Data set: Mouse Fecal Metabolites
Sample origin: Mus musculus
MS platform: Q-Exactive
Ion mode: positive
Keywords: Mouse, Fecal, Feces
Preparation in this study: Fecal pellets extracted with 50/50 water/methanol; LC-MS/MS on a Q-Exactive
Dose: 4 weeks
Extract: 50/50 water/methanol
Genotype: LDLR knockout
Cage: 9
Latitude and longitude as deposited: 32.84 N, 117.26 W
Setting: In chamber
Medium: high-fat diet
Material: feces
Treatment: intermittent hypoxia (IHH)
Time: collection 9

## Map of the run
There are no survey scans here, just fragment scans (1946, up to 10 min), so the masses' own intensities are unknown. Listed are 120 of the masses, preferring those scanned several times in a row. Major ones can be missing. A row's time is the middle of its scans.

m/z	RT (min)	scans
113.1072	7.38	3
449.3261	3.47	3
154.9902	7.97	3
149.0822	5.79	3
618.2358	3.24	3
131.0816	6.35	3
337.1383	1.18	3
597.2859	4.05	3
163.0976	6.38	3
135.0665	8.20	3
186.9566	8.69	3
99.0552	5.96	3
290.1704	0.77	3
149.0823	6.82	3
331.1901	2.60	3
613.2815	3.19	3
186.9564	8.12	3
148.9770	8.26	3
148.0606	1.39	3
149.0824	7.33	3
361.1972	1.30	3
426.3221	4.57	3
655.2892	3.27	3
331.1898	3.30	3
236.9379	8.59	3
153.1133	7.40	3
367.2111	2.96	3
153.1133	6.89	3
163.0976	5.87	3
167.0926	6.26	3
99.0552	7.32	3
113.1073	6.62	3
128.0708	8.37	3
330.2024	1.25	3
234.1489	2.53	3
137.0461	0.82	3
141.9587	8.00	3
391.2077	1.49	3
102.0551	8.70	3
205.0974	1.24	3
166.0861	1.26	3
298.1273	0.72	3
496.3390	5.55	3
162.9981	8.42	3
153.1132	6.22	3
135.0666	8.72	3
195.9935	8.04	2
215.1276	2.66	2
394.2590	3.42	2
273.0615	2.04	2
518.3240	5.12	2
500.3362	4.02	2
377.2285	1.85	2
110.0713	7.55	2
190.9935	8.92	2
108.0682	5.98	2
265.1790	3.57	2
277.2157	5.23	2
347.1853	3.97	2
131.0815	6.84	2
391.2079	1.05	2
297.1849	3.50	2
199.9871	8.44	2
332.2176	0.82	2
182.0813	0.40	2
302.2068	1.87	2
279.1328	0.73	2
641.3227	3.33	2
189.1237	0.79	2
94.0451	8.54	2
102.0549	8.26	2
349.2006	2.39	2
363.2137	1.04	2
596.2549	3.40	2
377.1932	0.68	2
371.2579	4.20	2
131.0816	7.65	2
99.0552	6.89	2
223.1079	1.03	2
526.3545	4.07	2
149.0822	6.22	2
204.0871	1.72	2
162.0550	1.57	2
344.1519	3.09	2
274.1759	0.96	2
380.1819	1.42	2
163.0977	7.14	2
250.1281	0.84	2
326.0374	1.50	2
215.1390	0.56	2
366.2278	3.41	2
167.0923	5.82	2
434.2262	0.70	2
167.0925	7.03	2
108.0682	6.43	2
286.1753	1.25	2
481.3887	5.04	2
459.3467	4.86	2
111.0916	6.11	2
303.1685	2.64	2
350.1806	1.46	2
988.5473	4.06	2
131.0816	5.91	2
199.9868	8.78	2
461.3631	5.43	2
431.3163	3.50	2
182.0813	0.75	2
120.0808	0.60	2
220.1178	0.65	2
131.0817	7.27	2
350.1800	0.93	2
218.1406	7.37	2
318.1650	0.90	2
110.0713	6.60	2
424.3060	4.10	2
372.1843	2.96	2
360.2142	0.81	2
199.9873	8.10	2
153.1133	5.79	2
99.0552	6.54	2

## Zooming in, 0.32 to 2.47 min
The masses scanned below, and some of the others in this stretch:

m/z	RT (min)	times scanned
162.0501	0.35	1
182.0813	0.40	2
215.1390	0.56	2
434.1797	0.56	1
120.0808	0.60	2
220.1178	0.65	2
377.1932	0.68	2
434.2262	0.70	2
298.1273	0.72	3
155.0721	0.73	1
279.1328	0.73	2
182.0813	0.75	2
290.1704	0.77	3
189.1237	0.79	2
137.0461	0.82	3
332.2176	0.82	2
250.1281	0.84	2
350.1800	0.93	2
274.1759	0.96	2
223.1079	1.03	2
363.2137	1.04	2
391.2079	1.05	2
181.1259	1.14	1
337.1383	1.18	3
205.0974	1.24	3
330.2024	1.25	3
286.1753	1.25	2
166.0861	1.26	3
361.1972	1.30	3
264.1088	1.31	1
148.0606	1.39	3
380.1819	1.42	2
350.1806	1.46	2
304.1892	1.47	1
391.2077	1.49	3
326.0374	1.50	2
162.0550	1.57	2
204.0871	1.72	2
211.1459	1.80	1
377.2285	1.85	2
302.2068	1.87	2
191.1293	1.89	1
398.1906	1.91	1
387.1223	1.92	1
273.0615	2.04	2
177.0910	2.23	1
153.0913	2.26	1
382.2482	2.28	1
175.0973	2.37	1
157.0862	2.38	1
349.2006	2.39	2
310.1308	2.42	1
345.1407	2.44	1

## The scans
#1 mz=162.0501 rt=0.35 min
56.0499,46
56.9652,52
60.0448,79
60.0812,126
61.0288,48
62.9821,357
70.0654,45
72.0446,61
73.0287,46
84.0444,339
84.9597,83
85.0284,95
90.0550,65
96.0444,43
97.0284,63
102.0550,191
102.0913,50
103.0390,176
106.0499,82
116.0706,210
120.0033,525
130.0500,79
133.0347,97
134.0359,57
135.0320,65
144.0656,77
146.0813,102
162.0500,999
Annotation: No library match. Formula: undetermined. Neutral losses: C3H6 to 120.0033. Fragments with one fitting formula: 106.0499 C3H8NO3+, 90.0550 C3H8NO2+, 84.0444 C4H6NO+, 61.0288 C2H5O2+, 60.0448 C2H6NO+.

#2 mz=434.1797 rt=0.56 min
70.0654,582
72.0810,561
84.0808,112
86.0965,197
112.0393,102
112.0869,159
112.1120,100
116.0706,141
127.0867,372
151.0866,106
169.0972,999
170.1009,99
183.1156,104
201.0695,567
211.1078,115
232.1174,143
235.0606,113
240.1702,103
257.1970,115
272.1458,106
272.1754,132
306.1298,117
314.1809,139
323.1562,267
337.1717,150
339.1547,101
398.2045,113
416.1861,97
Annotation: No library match. Formula: undetermined. Neutral losses: HCl to 398.2045. Fragments with one fitting formula: 116.0706 C5H10NO2+, 112.1120 C7H14N+, 112.0393 C5H6NO2+, 86.0965 C5H12N+, 84.0808 C5H10N+, 72.0810 C4H10N+, 70.0654 C4H8N+.

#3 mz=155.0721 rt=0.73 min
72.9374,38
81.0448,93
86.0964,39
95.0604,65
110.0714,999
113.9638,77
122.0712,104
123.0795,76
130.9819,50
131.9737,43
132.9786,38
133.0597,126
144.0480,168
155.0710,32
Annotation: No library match. Formula: undetermined.

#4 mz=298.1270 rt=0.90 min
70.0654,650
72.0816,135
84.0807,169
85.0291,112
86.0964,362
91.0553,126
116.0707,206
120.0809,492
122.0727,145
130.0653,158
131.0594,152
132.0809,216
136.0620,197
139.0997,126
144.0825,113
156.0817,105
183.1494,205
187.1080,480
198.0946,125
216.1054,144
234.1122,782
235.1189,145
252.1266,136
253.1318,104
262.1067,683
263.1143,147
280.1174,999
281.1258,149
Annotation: Ion C14H20NO6+, likely [M+H]+ of C14H19NO6; structure open. Class: Carboxylic acids and derivatives.
Assigned peaks:
  70.0654: C4H8N+
  72.0816: C4H10N+
  84.0807: C5H10N+
  85.0291: C4H5O2+
  86.0964: C5H12N+
  91.0553: C7H7+
  116.0707: C5H10NO2+
  120.0809: C8H10N+
  122.0727: C8H10O+•
  130.0653: C9H8N+
  132.0809: C9H10N+
  156.0817: C11H10N+
  234.1122: C13H16NO3+ loss of CH2O2 + H2O
  253.1318: C13H19NO4+•
  262.1067: C14H16NO4+ loss of 2 H2O
  263.1143: C14H17NO4+•
  280.1174: C14H18NO5+ loss of H2O
  281.1258: C14H19NO5+•
Structure candidates for C14H19NO6 [M+H]+, most likely first:
  O=C(O)C(Cc1ccccc1)NCC1(O)OCC(O)C1O, p=0.24
  O=C(O)C(Cc1ccccc1)NCC(=O)C(O)C(O)CO, p=0.19
  not listed, p=0.57

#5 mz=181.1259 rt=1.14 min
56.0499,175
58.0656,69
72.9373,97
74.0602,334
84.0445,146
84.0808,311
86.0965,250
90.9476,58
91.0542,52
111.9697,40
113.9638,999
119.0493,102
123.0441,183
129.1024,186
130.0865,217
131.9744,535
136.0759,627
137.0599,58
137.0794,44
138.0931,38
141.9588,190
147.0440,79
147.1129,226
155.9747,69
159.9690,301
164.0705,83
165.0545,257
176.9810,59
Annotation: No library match. Formula: undetermined.

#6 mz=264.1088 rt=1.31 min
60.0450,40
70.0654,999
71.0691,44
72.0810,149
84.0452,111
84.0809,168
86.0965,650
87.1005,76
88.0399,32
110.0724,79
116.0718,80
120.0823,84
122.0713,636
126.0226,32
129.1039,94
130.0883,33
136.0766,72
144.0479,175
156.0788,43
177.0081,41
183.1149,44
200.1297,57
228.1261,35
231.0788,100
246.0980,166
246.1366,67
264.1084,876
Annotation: Tentative composition C11H14N5O3+.
Assigned peaks:
  60.0450: C2H6NO+
  70.0654: C4H8N+
  72.0810: C4H10N+
  84.0452: C4H6NO+
  84.0809: C5H10N+
  116.0718: C5H10NO2+
  122.0713: C6H8N3+
  136.0766: C8H10NO+
  246.0980: C11H12N5O2+ loss of H2O
  264.1084: precursor

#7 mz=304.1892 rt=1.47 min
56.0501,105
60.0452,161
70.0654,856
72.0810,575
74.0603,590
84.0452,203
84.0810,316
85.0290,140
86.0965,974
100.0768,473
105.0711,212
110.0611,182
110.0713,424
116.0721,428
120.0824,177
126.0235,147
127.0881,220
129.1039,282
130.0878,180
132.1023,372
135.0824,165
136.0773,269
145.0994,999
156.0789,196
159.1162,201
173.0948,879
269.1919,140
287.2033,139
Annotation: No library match. Formula: undetermined. Fragments with one fitting formula: 110.0611 C6H8NO+, 105.0711 C8H9+, 100.0768 C5H10NO+, 86.0965 C5H12N+, 85.0290 C4H5O2+, 84.0810 C5H10N+, 84.0452 C4H6NO+, 74.0603 C3H8NO+, 72.0810 C4H10N+, 70.0654 C4H8N+, 60.0452 C2H6NO+, 56.0501 C3H6N+.

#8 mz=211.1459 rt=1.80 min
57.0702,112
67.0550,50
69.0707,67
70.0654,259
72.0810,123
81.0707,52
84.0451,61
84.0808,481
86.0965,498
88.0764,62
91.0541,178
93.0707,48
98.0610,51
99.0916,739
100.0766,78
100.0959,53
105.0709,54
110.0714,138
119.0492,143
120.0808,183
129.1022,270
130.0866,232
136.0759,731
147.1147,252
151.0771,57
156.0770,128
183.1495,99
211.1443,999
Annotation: Ion C11H19N2O2+, likely [M+H]+ of C11H18N2O2; structure open.
Assigned peaks:
  57.0702: C4H9+
  67.0550: C5H7+
  69.0707: C5H9+
  70.0654: C4H8N+
  72.0810: C4H10N+
  81.0707: C6H9+
  84.0451: C4H6NO+
  84.0808: C5H10N+
  86.0965: C5H12N+
  88.0764: C4H10NO+
  91.0541: C7H7+
  93.0707: C7H9+
  98.0610: C5H8NO+
  99.0916: C5H11N2+
  100.0766: C5H10NO+
  105.0709: C8H9+
  119.0492: C8H7O+
  120.0808: C8H10N+ loss of C3H9NO2
  129.1022: C6H13N2O+ loss of C5H6O
  130.0866: C6H12NO2+ loss of C5H7N
  136.0759: C8H10NO+ loss of C3H9NO
  183.1495: C10H19N2O+ loss of CO
  211.1443: precursor

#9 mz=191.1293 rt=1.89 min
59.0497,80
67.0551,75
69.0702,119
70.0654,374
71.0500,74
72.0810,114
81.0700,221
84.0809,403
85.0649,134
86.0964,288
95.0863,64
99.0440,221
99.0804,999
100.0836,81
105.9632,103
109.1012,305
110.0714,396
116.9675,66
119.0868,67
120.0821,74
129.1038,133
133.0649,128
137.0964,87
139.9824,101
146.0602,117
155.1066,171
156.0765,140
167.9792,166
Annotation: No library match. Formula: undetermined. Fragments with one fitting formula: 86.0964 C5H12N+, 84.0809 C5H10N+, 72.0810 C4H10N+, 71.0500 C4H7O+, 70.0654 C4H8N+, 69.0702 C5H9+, 59.0497 C3H7O+.

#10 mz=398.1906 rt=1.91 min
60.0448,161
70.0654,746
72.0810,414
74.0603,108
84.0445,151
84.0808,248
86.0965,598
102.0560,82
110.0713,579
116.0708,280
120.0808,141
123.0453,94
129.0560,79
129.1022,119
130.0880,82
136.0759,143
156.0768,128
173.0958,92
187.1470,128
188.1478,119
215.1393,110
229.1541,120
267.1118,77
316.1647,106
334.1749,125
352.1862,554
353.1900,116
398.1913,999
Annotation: Tentative composition C18H28N3O7+.
Assigned peaks:
  60.0448: C2H6NO+
  70.0654: C4H8N+
  72.0810: C4H10N+
  74.0603: C3H8NO+
  84.0445: C4H6NO+
  84.0808: C5H10N+
  86.0965: C5H12N+
  102.0560: C4H8NO2+
  110.0713: C5H8N3+
  116.0708: C5H10NO2+
  120.0808: C8H10N+
  129.1022: C6H13N2O+
  136.0759: C8H10NO+
  156.0768: C6H10N3O2+
  173.0958: C12H13O+
  187.1470: C14H19+
  215.1393: C10H19N2O3+
  229.1541: C11H21N2O3+
  267.1118: C16H15N2O2+
  316.1647: C17H22N3O3+
  334.1749: C17H24N3O4+ loss of CH2O2 + H2O
  352.1862: C17H26N3O5+ loss of CH2O2
  398.1913: precursor

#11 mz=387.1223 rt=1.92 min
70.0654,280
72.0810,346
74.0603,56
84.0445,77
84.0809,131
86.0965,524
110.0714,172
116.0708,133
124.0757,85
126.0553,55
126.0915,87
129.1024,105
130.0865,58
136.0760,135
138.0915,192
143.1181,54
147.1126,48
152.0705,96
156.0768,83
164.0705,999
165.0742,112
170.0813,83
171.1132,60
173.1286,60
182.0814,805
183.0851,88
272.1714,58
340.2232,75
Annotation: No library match. Ranked ion formulas (unconfirmed): C16H23N2O7S+ 0.12. Fragments with one fitting formula: 116.0708 C5H10NO2+, 86.0965 C5H12N+, 84.0809 C5H10N+, 84.0445 C4H6NO+, 74.0603 C3H8NO+, 72.0810 C4H10N+, 70.0654 C4H8N+.

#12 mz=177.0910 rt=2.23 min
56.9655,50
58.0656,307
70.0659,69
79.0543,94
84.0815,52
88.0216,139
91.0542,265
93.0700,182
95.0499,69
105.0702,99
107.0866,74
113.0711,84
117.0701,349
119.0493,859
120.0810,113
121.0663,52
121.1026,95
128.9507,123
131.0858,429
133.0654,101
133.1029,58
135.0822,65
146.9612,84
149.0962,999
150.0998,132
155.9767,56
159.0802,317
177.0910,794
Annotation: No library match. Formula: undetermined. Neutral losses: H2O to 159.0802, CO to 149.0962, CH2O2 to 131.0858, C2H4O2 to 117.0701. Fragments with one fitting formula: 131.0858 C10H11+, 120.0810 C8H10N+, 117.0701 C9H9+, 107.0866 C8H11+, 105.0702 C8H9+, 95.0499 C6H7O+, 93.0700 C7H9+, 91.0542 C7H7+, 84.0815 C5H10N+, 79.0543 C6H7+, 70.0659 C4H8N+, 58.0656 C3H8N+.

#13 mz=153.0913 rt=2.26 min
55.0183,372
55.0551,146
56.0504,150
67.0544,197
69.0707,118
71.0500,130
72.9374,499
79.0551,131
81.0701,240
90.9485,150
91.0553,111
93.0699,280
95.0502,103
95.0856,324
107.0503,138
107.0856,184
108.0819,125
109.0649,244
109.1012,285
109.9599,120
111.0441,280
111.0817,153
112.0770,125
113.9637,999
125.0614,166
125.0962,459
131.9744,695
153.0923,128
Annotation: Composition C9H13O2+; not identified further.
Assigned peaks:
  55.0183: C3H3O+ loss of C6H10O
  55.0551: C4H7+ loss of C5H6O2
  67.0544: C5H7+ loss of C4H6O2
  69.0707: C5H9+ loss of C4H4O2
  71.0500: C4H7O+ loss of C5H6O
  79.0551: C6H7+ loss of C3H6O2
  81.0701: C6H9+ loss of C3H4O2
  91.0553: C7H7+ loss of C2H6O2
  93.0699: C7H9+ loss of C2H4O2
  95.0502: C6H7O+ loss of C3H6O
  95.0856: C7H11+ loss of C2H2O2
  107.0503: C7H7O+ loss of C2H6O
  107.0856: C8H11+ loss of CH2O2
  109.0649: C7H9O+ loss of C2H4O
  109.1012: C8H13+ loss of CO2
  111.0441: C6H7O2+ loss of C3H6
  111.0817: C7H11O+ loss of C2H2O
  125.0962: C8H13O+ loss of CO
  153.0923: precursor

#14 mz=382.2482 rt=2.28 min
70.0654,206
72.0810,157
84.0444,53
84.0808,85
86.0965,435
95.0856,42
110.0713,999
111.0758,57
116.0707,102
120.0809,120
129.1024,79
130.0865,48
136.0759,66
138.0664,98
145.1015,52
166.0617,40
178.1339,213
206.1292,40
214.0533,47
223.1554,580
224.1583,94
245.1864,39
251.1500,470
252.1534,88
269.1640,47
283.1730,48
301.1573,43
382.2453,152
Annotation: [M+H]+ of C18H31N5O4; a weak lead is CCC(C)C(NC(=O)C(Cc1cnc[nH]1)NC(=O)C(N)CC(C)C)C(=O)O or something close to it. Class: Polypeptides.
Assigned peaks:
  70.0654: C4H8N+
  72.0810: C4H10N+
  84.0444: C4H6NO+
  84.0808: C5H10N+
  86.0965: C5H12N+
  95.0856: C7H11+
  110.0713: C5H8N3+
  116.0707: C5H10NO2+
  120.0809: C8H10N+
  129.1024: C6H13N2O+
  130.0865: C6H12NO2+
  136.0759: C8H10NO+
  138.0664: C6H8N3O+
  145.1015: C11H13+
  166.0617: C7H8N3O2+
  178.1339: C10H16N3+
  206.1292: C11H16N3O+
  223.1554: C11H19N4O+
  251.1500: C12H19N4O2+
  269.1640: C17H21N2O+
  382.2453: precursor

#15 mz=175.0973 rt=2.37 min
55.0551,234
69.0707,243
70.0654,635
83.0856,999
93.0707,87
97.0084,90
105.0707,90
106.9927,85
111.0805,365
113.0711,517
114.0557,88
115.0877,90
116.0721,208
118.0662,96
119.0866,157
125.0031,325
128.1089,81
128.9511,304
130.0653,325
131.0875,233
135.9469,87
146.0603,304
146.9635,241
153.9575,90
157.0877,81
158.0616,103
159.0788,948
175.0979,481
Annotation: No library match. Ranked ion formulas (unconfirmed): C9H11N4+ 0.77. Top candidate: [M+H]+ of C9H10N4. Under C9H11N4+: fragments: 118.0662 C8H8N+, 93.0707 C7H9+, 70.0654 C4H8N+, 69.0707 C5H9+, 55.0551 C4H7+.

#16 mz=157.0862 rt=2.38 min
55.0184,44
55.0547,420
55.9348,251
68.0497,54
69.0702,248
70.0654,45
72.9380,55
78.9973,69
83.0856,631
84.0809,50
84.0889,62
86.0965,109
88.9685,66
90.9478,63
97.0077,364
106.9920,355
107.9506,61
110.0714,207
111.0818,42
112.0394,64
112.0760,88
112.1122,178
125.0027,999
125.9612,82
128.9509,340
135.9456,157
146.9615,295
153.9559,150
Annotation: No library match. Formula: undetermined. Neutral losses: C2H2O3 to 83.0856. Fragments with one fitting formula: 112.0394 C5H6NO2+, 84.0809 C5H10N+, 83.0856 C6H11+, 69.0702 C5H9+, 55.0547 C4H7+.

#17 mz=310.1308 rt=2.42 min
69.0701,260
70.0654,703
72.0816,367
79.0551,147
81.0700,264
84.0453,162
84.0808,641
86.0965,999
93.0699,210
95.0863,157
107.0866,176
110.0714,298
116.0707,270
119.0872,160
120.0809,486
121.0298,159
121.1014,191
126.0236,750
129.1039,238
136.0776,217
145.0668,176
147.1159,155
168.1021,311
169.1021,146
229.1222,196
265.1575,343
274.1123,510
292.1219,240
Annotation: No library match. Ranked ion formulas (unconfirmed): C15H21ClN3O2+ 0.47. Neutral losses: H2O to 292.1219. Fragments with one fitting formula: 169.1021 C13H13+, 121.1014 C9H13+, 120.0809 C8H10N+, 116.0707 C5H10NO2+, 107.0866 C8H11+, 95.0863 C7H11+, 93.0699 C7H9+, 86.0965 C5H12N+, 84.0808 C5H10N+, 84.0453 C4H6NO+, 81.0700 C6H9+, 79.0551 C6H7+, 72.0816 C4H10N+, 70.0654 C4H8N+, 69.0701 C5H9+.

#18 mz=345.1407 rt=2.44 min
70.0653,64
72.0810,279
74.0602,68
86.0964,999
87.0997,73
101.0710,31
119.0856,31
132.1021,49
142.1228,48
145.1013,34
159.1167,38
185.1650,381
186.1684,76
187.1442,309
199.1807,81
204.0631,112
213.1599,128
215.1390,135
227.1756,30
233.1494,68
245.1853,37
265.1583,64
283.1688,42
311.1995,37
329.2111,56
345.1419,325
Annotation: Tentative composition C16H22N2NaO5+. Another ion of the same compound would help confirm this.
Assigned peaks:
  70.0653: C4H8N+
  72.0810: C4H10N+
  74.0602: C3H8NO+
  86.0964: C5H12N+
  132.1021: C6H14NO2+
  142.1228: C8H16NO+
  187.1442: C9H19N2O2+
  204.0631: C9H11NNaO3+
  345.1419: precursor

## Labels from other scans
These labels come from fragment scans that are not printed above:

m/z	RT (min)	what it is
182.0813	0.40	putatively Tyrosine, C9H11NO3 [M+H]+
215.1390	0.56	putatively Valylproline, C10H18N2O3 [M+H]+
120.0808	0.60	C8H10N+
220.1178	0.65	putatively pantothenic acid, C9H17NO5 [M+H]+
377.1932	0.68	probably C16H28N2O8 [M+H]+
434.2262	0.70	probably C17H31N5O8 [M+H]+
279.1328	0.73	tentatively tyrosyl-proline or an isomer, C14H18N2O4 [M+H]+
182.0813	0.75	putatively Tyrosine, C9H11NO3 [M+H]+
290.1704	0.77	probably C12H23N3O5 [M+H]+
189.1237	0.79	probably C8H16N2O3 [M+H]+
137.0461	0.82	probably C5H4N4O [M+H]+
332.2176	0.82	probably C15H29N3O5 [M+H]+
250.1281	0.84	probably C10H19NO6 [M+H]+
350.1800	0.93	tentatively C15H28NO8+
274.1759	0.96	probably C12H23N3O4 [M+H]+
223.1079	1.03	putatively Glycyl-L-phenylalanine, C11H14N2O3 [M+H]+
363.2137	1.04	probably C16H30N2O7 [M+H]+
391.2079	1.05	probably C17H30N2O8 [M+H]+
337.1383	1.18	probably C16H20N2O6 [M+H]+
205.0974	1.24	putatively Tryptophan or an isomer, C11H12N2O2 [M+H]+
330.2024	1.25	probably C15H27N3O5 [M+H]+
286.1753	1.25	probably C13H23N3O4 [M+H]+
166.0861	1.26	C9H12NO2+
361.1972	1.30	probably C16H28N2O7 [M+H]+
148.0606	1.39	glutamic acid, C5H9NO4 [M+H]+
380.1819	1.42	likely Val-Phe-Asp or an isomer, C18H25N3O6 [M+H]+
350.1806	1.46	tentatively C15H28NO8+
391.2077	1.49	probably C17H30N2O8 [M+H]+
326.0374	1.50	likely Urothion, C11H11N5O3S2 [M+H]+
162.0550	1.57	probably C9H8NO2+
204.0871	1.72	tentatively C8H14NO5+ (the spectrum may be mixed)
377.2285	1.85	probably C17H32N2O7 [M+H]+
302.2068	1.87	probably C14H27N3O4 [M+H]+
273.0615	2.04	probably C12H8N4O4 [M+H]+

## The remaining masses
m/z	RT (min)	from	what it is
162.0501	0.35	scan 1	unknown
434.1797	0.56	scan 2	unknown
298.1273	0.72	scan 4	probably C14H19NO6 [M+H]+
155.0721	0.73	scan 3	unknown
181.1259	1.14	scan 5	unknown
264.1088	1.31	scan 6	tentatively C11H14N5O3+
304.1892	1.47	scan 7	unknown
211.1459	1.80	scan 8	probably C11H18N2O2 [M+H]+
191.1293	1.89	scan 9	unknown
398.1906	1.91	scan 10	tentatively C18H28N3O7+
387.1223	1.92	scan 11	unknown
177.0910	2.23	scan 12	unknown
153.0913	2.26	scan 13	C9H13O2+
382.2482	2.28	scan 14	tentatively CCC(C)C(NC(=O)C(Cc1cnc[nH]1)NC(=O)C(N)CC(C)C)C(=O)O or an isomer, C18H31N5O4 [M+H]+
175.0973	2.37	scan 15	unknown
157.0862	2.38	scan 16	unknown
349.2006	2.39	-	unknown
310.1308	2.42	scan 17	unknown
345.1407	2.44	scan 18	tentatively C16H22N2NaO5+